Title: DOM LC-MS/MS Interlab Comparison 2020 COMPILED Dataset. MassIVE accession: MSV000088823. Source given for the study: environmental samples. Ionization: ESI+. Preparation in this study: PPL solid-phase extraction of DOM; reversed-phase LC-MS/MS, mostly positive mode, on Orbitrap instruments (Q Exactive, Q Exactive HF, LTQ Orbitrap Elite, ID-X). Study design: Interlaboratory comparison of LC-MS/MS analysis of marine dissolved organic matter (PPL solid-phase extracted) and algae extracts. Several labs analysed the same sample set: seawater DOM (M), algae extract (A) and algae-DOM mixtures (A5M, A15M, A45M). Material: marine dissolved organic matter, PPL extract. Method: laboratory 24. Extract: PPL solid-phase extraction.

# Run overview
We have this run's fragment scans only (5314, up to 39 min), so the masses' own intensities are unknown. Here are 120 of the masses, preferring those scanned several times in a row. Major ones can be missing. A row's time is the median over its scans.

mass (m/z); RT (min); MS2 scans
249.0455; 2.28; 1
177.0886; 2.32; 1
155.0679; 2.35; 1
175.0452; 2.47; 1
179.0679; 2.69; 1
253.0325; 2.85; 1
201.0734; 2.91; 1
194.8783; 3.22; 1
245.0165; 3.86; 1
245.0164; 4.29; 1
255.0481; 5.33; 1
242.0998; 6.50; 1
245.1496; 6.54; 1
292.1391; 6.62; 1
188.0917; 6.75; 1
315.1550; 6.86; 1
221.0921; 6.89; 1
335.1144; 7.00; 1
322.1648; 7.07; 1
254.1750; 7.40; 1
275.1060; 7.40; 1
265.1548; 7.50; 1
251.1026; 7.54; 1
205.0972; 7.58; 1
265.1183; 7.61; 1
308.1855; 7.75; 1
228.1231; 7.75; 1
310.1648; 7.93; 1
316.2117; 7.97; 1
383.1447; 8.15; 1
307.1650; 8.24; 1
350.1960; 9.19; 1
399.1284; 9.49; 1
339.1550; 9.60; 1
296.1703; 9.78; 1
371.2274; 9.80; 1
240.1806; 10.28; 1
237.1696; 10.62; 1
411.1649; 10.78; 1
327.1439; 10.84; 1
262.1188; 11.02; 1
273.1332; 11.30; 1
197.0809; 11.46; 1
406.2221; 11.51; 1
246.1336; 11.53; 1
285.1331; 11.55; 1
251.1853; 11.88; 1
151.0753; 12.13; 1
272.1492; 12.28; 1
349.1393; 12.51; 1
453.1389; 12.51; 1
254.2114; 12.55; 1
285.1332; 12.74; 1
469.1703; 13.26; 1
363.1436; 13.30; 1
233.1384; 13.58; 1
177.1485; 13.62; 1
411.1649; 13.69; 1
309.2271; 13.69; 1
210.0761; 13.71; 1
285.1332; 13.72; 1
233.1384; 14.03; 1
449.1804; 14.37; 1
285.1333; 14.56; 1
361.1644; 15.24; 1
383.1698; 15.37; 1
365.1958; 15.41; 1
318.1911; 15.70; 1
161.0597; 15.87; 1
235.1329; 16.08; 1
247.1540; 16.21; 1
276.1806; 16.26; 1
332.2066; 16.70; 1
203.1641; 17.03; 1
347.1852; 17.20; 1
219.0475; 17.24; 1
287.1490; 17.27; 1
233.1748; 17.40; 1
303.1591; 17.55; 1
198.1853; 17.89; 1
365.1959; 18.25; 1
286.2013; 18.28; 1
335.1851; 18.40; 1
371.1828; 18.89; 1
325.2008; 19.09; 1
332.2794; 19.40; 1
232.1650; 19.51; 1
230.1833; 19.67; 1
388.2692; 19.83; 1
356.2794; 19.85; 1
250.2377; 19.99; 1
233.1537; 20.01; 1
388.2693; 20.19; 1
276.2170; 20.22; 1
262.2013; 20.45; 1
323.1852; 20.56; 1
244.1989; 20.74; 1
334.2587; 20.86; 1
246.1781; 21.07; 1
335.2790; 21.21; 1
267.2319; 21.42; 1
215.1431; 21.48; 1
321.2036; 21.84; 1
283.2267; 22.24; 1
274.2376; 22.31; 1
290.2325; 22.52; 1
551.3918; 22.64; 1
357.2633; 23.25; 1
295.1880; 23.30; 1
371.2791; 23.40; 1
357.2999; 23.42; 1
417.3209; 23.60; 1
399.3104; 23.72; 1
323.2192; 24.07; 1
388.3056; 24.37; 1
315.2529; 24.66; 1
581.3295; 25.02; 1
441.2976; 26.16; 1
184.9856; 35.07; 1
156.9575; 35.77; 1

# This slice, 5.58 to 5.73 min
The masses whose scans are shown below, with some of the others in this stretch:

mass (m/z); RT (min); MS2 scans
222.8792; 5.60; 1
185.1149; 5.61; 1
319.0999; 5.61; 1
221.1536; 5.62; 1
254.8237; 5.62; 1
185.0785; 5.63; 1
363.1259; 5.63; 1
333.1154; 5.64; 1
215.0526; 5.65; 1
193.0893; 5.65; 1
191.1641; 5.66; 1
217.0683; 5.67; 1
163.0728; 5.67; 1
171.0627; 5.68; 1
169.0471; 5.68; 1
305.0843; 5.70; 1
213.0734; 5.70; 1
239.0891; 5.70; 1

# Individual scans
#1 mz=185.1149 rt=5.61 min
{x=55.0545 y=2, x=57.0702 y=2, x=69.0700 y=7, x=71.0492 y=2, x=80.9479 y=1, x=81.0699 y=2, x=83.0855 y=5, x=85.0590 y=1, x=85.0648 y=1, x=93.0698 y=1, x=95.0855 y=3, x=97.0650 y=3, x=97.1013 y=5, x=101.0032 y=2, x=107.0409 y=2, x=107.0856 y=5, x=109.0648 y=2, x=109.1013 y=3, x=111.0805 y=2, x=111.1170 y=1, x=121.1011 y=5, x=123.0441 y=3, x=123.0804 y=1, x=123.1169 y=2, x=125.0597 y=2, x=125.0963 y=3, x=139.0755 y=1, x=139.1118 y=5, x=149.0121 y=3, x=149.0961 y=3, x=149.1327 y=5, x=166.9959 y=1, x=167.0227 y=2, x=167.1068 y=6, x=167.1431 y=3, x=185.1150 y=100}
Tentative composition C8H18NaO3+. A better scan would help confirm this.

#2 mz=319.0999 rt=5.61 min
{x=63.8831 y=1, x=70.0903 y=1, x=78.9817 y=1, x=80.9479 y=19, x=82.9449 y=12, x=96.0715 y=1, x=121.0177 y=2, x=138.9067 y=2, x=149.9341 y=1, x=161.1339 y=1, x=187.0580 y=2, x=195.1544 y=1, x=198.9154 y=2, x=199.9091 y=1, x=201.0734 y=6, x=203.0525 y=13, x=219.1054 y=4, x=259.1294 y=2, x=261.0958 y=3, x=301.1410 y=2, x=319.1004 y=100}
Ion C11H20NaO9+, likely [M+Na]+ of C11H20O9; structure open.

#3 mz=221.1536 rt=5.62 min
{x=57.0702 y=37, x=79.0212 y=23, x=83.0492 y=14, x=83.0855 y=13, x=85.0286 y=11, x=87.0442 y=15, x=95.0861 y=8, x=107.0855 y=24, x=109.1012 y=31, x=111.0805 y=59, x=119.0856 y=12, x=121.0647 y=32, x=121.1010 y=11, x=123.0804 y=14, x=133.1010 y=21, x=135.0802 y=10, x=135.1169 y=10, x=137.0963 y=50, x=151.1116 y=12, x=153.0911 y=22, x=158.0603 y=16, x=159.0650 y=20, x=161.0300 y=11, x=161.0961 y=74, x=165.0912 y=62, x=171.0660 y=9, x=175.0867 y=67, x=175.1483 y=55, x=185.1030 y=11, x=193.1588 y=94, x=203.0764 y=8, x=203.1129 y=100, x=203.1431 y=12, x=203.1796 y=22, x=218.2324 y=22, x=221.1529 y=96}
Composition C14H21O2+; not identified further.
Fragment ions:
- m/z 57.0702 C4H9+
- m/z 83.0492 C5H7O+
- m/z 83.0855 C6H11+
- m/z 85.0286 C4H5O2+
- m/z 87.0442 C4H7O2+
- m/z 95.0861 C7H11+
- m/z 107.0855 C8H11+
- m/z 109.1012 C8H13+
- m/z 111.0805 C7H11O+
- m/z 119.0856 C9H11+
- m/z 121.0647 C8H9O+
- m/z 121.1010 C9H13+
- m/z 123.0804 C8H11O+ (loss of C6H10O)
- m/z 133.1010 C10H13+ (loss of C4H8O2)
- m/z 135.0802 C9H11O+ (loss of C5H10O)
- m/z 135.1169 C10H15+ (loss of C4H6O2)
- m/z 137.0963 C9H13O+ (loss of C5H8O)
- m/z 151.1116 C10H15O+ (loss of C4H6O)
- m/z 153.0911 C9H13O2+ (loss of C5H8)
- m/z 161.0961 C11H13O+ (loss of C3H8O)
- m/z 165.0912 C10H13O2+ (loss of C4H8)
- m/z 175.1483 C13H19+ (loss of CH2O2)
- m/z 193.1588 C13H21O+ (loss of CO)
- m/z 203.1431 C14H19O+ (loss of H2O)
- m/z 221.1529 C14H21O2+ (precursor)

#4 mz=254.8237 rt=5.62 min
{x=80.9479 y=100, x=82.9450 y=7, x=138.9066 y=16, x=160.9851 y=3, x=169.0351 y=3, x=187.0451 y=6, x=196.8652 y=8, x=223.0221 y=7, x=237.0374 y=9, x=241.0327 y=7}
Likely inorganic or metal-containing ion.

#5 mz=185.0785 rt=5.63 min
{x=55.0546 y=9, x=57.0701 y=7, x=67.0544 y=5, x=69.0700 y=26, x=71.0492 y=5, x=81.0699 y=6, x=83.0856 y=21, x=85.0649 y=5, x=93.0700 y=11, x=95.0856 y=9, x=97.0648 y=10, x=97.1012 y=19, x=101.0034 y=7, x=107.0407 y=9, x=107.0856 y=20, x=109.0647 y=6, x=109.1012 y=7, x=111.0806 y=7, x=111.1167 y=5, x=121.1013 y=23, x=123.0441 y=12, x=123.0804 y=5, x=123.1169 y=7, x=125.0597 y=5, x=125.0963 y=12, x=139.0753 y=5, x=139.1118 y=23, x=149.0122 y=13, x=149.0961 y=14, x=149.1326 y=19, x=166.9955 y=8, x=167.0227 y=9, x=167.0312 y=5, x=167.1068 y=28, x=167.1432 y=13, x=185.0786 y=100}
Tentative composition C7H14NaO4+.

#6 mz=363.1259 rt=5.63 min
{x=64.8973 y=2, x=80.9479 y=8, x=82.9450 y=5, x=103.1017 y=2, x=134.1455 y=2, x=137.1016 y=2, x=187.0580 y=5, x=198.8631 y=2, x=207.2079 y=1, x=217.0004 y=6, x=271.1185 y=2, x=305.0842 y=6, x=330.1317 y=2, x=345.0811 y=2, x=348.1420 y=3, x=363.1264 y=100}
Tentative composition C13H24NaO10+. A better scan would help confirm this.

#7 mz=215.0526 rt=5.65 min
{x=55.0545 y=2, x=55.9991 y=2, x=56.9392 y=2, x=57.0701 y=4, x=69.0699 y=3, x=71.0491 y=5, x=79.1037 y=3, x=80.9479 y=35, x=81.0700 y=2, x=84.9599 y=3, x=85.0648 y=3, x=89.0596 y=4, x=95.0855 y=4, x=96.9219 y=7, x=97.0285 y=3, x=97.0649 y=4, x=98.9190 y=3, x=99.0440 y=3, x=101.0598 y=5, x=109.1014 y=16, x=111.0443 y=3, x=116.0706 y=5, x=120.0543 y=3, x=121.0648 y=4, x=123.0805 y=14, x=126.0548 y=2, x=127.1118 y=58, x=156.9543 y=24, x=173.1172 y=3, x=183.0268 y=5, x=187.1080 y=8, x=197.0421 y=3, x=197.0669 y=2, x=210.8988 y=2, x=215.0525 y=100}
Tentative composition C7H12NaO6+.

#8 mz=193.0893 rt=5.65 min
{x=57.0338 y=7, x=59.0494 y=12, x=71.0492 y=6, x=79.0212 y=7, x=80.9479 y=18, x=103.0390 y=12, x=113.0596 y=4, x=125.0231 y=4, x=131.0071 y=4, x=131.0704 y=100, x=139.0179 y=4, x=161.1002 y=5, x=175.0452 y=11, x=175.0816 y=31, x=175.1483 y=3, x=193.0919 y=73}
Low-mass fragments fit 131.0704 C6H11O3+, 103.0390 C4H7O3+, 71.0492 C4H7O+, 59.0494 C3H7O+, 57.0338 C3H5O+.

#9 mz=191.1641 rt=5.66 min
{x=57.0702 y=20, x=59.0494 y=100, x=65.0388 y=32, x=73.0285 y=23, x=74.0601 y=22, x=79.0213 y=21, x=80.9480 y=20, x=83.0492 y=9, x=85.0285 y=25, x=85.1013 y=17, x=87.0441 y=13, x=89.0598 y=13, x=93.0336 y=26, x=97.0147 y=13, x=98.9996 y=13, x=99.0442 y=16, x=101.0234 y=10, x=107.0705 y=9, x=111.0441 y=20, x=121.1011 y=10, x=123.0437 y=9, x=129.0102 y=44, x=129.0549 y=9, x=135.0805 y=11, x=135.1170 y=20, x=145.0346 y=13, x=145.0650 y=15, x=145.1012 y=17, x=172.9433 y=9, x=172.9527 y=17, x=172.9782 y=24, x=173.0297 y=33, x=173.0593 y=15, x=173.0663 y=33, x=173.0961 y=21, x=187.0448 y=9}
Ion C10H23O3+, likely [M+H]+ of C10H22O3; structure open.

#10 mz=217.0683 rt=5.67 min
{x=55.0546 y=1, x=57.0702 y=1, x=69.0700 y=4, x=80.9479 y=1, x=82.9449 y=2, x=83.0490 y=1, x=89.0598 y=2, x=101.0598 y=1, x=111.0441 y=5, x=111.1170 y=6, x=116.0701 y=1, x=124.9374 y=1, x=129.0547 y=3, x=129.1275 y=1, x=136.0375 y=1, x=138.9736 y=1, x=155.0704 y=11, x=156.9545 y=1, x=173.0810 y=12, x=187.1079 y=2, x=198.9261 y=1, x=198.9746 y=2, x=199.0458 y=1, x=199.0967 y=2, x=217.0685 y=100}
Tentative composition C7H14NaO6+. Possibly formed in the source.

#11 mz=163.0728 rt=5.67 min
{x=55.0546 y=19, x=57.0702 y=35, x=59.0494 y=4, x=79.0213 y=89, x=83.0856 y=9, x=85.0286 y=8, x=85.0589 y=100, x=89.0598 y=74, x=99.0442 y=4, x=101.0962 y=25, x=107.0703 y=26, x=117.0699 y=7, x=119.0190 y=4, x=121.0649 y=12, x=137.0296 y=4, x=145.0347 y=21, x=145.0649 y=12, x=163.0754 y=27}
Ion C10H11O2+, likely [M+H]+ of C10H10O2; structure open. Much of the strong signal is not assigned to this ion.

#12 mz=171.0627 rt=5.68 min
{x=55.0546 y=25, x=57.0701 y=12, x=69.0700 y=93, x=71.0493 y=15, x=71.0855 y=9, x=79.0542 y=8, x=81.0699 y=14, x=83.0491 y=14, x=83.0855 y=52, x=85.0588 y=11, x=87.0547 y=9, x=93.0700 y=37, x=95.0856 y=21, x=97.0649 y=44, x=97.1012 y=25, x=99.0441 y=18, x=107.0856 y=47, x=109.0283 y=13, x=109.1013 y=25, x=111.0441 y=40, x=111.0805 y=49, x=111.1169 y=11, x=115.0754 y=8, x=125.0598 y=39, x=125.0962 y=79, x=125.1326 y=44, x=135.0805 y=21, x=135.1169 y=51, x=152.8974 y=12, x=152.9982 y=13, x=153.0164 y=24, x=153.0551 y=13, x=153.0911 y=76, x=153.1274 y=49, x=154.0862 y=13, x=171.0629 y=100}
Ion C6H12NaO4+, likely [M+Na]+ of C6H12O4; structure open.

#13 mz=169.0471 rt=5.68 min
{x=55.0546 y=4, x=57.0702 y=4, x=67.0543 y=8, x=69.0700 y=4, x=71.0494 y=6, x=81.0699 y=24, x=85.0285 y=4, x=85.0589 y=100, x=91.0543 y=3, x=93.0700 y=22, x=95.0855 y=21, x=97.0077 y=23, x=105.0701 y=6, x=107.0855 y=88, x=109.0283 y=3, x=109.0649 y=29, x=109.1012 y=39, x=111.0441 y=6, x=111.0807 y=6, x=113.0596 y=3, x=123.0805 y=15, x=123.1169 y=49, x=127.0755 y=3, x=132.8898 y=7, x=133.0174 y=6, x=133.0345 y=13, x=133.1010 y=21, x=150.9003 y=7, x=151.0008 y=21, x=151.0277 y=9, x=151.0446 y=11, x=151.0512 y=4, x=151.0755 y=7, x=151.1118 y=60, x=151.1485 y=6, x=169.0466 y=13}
Tentative composition C6H10NaO4+. Much of the strong signal is not assigned to this ion.

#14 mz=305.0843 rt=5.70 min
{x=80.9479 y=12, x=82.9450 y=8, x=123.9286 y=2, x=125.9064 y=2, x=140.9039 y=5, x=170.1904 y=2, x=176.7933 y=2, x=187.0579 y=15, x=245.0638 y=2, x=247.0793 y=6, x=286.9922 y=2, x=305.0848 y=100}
Ion C10H18NaO9+, likely [M+Na]+ of C10H18O9; structure open.

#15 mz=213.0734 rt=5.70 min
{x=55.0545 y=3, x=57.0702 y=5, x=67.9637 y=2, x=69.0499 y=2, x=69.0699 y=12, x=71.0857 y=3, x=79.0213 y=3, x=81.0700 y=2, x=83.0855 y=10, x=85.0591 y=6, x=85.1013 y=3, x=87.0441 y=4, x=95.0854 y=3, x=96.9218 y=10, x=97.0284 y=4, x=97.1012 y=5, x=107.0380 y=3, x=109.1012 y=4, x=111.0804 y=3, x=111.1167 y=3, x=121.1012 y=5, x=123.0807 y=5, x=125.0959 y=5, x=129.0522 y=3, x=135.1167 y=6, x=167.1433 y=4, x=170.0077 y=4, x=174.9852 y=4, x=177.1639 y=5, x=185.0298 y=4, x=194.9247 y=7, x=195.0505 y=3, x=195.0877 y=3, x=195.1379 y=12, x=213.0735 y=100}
Tentative composition C8H14NaO5+. A better scan would help confirm this.

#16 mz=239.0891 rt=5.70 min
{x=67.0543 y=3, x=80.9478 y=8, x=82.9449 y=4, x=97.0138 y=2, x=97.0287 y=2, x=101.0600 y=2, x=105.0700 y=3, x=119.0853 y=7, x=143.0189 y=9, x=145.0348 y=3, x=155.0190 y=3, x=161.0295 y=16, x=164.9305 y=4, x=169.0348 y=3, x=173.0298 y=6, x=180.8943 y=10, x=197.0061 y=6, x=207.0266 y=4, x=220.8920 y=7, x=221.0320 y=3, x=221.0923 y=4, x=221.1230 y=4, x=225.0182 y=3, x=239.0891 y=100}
Tentative composition C10H16NaO5+. Another ion of the same compound would help confirm this.

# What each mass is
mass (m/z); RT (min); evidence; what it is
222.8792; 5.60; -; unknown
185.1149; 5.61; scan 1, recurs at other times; tentatively C8H18NaO3+ (perhaps background, or a peak's tail)
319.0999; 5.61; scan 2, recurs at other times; probably C11H20O9 [M+Na]+ (perhaps background, or a peak's tail)
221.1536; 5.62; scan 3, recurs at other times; C14H21O2+ (perhaps background, or a peak's tail)
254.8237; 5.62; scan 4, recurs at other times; probably an inorganic or metal-containing ion (perhaps background, or a peak's tail)
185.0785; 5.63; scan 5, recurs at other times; tentatively C7H14NaO4+ (perhaps background, or a peak's tail)
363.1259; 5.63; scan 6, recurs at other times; tentatively C13H24NaO10+ (perhaps background, or a peak's tail)
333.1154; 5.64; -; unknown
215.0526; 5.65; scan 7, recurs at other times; tentatively C7H12NaO6+ (perhaps background, or a peak's tail)
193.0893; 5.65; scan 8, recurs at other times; unknown (perhaps background, or a peak's tail)
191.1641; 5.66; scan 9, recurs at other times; probably C10H22O3 [M+H]+ (perhaps background, or a peak's tail)
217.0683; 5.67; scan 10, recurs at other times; tentatively C7H14NaO6+ (perhaps background, or a peak's tail)
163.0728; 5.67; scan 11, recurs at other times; probably C10H10O2 [M+H]+ (the spectrum may be mixed) (perhaps background, or a peak's tail)
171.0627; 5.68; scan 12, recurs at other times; probably C6H12O4 [M+Na]+ (perhaps background, or a peak's tail)
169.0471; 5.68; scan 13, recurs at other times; tentatively C6H10NaO4+ (the spectrum may be mixed) (perhaps background, or a peak's tail)
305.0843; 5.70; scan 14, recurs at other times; probably C10H18O9 [M+Na]+ (perhaps background, or a peak's tail)
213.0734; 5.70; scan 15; tentatively C8H14NaO5+
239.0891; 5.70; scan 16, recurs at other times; tentatively C10H16NaO5+ (perhaps background, or a peak's tail)